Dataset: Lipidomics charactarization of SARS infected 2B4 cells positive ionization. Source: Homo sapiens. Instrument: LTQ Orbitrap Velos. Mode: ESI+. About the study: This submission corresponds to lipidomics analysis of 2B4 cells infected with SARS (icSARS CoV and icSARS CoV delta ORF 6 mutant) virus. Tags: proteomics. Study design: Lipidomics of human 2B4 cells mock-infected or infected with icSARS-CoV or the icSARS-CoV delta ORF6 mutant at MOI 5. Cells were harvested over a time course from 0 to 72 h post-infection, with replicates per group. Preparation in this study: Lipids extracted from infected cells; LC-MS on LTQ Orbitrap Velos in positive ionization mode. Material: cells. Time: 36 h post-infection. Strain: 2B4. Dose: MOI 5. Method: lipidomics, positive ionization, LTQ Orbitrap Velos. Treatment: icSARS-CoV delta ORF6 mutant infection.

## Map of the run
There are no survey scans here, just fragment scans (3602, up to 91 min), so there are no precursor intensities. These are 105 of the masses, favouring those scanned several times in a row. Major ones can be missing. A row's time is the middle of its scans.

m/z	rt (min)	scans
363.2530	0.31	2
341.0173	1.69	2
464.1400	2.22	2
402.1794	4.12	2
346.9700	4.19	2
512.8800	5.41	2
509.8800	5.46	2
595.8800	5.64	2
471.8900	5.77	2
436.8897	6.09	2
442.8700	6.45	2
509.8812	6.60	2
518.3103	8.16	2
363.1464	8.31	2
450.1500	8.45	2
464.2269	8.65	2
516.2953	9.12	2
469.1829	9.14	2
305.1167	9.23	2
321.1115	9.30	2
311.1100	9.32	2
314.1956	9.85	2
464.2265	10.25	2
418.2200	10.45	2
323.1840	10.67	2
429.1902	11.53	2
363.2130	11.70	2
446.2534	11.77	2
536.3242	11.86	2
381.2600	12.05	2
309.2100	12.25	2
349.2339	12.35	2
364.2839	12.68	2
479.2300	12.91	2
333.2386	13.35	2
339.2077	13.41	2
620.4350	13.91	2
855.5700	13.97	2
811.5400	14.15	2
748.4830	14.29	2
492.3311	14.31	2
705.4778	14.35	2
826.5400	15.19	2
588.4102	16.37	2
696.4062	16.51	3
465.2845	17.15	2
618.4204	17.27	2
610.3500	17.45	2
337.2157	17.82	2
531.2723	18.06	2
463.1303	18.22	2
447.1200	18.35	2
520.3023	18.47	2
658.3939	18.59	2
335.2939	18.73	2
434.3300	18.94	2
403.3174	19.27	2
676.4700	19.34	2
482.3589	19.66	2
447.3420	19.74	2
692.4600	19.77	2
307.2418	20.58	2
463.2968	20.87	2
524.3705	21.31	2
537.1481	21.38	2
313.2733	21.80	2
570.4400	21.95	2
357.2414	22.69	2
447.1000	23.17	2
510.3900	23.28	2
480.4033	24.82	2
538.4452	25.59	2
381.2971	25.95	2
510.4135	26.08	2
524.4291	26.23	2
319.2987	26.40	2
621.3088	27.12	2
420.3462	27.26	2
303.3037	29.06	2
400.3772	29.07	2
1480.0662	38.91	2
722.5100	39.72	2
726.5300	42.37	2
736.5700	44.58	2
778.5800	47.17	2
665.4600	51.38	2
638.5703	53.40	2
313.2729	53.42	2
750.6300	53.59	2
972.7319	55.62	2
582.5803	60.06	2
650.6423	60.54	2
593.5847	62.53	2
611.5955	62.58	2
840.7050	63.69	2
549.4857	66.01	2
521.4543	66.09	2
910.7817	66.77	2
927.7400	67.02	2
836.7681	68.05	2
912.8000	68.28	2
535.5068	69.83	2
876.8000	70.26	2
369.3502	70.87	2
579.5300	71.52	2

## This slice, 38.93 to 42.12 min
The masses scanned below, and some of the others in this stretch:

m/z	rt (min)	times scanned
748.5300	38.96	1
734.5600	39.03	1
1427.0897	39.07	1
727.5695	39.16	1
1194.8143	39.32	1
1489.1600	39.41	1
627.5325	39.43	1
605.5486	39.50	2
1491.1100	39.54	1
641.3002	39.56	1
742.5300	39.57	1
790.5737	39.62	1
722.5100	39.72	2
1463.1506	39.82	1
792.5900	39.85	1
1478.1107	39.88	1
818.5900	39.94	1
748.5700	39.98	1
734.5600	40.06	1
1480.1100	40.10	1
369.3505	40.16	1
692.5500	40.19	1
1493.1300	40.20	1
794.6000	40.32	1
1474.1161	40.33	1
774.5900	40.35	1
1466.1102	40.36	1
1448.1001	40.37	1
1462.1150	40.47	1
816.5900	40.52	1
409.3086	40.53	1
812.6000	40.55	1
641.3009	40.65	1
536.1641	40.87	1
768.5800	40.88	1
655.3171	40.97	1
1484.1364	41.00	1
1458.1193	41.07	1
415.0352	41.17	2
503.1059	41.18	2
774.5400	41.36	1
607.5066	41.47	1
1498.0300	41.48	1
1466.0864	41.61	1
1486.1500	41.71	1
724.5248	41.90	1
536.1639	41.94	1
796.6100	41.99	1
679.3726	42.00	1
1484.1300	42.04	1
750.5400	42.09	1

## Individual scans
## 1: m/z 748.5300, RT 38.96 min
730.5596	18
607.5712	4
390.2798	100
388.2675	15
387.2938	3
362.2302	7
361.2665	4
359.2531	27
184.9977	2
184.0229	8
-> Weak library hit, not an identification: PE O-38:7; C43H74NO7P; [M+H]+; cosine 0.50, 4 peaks. Formula: undetermined.

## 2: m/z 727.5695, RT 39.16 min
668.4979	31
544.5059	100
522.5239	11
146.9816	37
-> C39H81N2NaO6P+; most likely C39H81N2O6P as [M+Na]+. No structure assigned.
Annotated peaks: 146.9816 C2H5NaO4P+; 522.5239 C34H68NO2+; 668.4979 C36H72NNaO6P+ (C3H9N lost)

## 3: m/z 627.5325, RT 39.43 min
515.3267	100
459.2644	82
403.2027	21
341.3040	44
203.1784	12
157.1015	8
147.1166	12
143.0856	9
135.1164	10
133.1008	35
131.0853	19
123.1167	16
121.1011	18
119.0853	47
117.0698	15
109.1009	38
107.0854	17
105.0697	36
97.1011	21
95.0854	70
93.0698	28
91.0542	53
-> Tentative composition C41H71O4+.
Annotated peaks: 91.0542 C7H7+; 93.0698 C7H9+; 95.0854 C7H11+; 97.1011 C7H13+; 105.0697 C8H9+; 107.0854 C8H11+; 109.1009 C8H13+; 117.0698 C9H9+; 119.0853 C9H11+; 121.1011 C9H13+; 123.1167 C9H15+; 131.0853 C10H11+; 133.1008 C10H13+; 135.1164 C10H15+; 143.0856 C11H11+; 147.1166 C11H15+; 157.1015 C12H13+; 203.1784 C15H23+; 341.3040 C21H41O3+

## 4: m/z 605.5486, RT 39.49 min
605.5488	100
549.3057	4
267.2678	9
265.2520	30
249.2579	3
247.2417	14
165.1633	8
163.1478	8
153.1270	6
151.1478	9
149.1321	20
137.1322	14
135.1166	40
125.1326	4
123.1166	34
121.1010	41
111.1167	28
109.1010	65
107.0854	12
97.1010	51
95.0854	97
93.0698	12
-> C39H73O4+; most likely C39H74O5 as [M+H-H2O]+. No structure assigned.
Annotated peaks: 93.0698 C7H9+; 95.0854 C7H11+; 97.1010 C7H13+; 107.0854 C8H11+; 109.1010 C8H13+; 111.1167 C8H15+; 121.1010 C9H13+; 123.1166 C9H15+; 135.1166 C10H15+; 137.1322 C10H17+; 149.1321 C11H17+; 151.1478 C11H19+; 153.1270 C10H17O+; 163.1478 C12H19+; 165.1633 C12H21+; 247.2417 C18H31+; 265.2520 C18H33O+; 267.2678 C18H35O+; 605.5488 precursor

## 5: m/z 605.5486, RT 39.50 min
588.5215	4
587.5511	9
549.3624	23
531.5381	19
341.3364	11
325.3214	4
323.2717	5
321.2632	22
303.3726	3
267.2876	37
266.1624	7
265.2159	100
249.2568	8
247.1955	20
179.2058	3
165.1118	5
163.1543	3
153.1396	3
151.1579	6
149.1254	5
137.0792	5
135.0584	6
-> Tentative composition C39H73O4+.

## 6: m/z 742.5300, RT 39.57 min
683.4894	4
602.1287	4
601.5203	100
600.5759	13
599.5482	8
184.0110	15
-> Tentative composition C39H78NNaO8P+. A better scan would help confirm this.

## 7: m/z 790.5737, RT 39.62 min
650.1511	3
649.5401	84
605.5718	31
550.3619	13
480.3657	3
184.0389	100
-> C46H81NO7P+; most likely C46H80NO7P as [M+H]+. No structure assigned. A better scan would help confirm this.
Annotated peaks: 184.0389 C11H6NO2+; 550.3619 C31H53NO5P+

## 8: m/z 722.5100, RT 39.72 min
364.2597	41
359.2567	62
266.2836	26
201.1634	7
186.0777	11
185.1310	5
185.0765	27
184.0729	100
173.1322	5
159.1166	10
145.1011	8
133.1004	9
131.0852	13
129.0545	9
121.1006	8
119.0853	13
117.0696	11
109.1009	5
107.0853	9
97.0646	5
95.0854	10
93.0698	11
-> Ion formula C41H73NO7P+; adduct and structure open.
Annotated peaks: 93.0698 C7H9+; 95.0854 C7H11+; 97.0646 C6H9O+; 107.0853 C8H11+; 109.1009 C8H13+; 117.0696 C9H9+; 119.0853 C9H11+; 121.1006 C9H13+; 129.0545 C6H9O3+; 131.0852 C10H11+; 133.1004 C10H13+; 145.1011 C11H13+; 159.1166 C12H15+; 173.1322 C13H17+; 184.0729 C5H15NO4P+; 201.1634 C15H21+; 266.2836 C18H36N+; 359.2567 C23H35O3+; 364.2597 C18H39NO4P+

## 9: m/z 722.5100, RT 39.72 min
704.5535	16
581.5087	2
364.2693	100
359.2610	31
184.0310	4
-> Tentative composition C41H73NO7P+.

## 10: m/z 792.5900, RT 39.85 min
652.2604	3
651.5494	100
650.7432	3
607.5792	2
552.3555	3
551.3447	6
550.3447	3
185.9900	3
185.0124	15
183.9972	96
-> Tentative composition C46H83NO7P+. A better scan would help confirm this.

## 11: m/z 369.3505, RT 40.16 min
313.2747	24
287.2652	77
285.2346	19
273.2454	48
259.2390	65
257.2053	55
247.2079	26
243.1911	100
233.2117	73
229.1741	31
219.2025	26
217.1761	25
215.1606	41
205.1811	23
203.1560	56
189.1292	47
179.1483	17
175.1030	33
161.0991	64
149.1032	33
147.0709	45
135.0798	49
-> Tentative composition C27H45+. A better scan would help confirm this. Much of the strong signal is not assigned to this ion.

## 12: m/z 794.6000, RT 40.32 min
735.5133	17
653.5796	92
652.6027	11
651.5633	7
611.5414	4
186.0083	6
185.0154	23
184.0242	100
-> Tentative composition C46H85NO7P+. A better scan would help confirm this.
Annotated peaks: 652.6027 C44H78NO2+

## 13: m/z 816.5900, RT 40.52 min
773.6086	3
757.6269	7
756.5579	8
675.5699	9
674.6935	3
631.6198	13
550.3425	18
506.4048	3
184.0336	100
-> Tentative composition C46H84NNaO7P+. This ion alone may not settle the call.

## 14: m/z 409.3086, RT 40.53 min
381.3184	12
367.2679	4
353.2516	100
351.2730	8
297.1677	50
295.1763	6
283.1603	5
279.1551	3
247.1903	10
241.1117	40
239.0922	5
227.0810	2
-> Tentative composition C28H41O2+. A better scan would help confirm this. Much of the strong signal is not assigned to this ion.

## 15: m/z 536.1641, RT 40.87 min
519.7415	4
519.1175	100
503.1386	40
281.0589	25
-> Likely siloxane background ion. A better scan would help confirm this.

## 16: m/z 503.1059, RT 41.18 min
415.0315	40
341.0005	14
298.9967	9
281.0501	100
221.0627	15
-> Likely siloxane background ion. A better scan would help confirm this.

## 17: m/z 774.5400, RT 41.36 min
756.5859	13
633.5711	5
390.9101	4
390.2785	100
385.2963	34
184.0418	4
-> Tentative composition C45H77NO7P+. Class: Glycerophospholipids. A better scan would help confirm this.
Annotated peaks: 390.2785 C27H36NO+

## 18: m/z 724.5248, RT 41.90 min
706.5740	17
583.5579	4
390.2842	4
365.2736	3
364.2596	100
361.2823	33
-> Tentative composition C41H75NO7P+. Class: Glycerophospholipids.
Annotated peaks: 364.2596 C18H39NO4P+

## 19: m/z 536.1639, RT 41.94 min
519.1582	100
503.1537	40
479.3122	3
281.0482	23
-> Likely siloxane background ion. A better scan would help confirm this.

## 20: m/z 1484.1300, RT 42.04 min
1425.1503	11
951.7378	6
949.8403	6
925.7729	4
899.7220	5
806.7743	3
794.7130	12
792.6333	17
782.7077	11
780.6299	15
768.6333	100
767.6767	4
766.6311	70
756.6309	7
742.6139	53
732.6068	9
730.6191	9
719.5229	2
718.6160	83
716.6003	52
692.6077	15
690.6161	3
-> Tentative composition C84H161N2O14P2+. This ion alone may not settle the call. Much of the strong signal is not assigned to this ion.

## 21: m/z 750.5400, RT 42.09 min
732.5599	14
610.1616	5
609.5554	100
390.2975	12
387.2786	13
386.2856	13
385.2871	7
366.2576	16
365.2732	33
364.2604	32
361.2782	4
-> Tentative composition C43H77NO7P+. A better scan would help confirm this.

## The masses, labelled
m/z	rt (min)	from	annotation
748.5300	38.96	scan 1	unassigned
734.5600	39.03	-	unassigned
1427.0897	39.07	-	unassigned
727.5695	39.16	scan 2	probably C39H81N2O6P [M+Na]+
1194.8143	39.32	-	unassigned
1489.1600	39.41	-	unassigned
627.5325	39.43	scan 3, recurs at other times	tentatively C41H71O4+ (perhaps background, or a peak's tail)
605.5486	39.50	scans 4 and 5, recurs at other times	probably C39H74O5 [M+H-H2O]+ (perhaps background, or a peak's tail)
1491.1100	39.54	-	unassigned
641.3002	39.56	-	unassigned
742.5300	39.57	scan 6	tentatively C39H78NNaO8P+
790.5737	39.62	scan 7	probably C46H80NO7P [M+H]+
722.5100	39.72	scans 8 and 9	C41H73NO7P+
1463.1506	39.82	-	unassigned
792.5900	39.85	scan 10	tentatively C46H83NO7P+
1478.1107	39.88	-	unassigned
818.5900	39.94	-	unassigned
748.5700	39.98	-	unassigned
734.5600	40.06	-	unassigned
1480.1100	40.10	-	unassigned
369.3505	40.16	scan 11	tentatively C27H45+ (the spectrum may be mixed)
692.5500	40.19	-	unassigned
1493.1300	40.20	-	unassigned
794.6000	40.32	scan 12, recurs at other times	tentatively C46H85NO7P+ (perhaps background, or a peak's tail)
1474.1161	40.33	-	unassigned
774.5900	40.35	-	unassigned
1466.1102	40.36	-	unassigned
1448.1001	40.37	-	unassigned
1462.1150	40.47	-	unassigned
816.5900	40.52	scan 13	tentatively C46H84NNaO7P+
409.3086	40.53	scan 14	tentatively C28H41O2+ (the spectrum may be mixed)
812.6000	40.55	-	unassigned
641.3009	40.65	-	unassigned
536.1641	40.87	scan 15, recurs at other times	probably a siloxane background ion (perhaps background, or a peak's tail)
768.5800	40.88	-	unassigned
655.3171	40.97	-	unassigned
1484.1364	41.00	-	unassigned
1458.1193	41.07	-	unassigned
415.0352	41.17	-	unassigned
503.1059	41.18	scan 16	probably a siloxane background ion
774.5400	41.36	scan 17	tentatively C45H77NO7P+
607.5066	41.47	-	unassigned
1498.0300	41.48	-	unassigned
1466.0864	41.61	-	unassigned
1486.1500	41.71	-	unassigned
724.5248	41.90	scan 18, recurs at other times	tentatively C41H75NO7P+ (perhaps background, or a peak's tail)
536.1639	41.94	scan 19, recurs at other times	probably a siloxane background ion (perhaps background, or a peak's tail)
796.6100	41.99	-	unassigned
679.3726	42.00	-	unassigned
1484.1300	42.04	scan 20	tentatively C84H161N2O14P2+ (the spectrum may be mixed)
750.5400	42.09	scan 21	tentatively C43H77NO7P+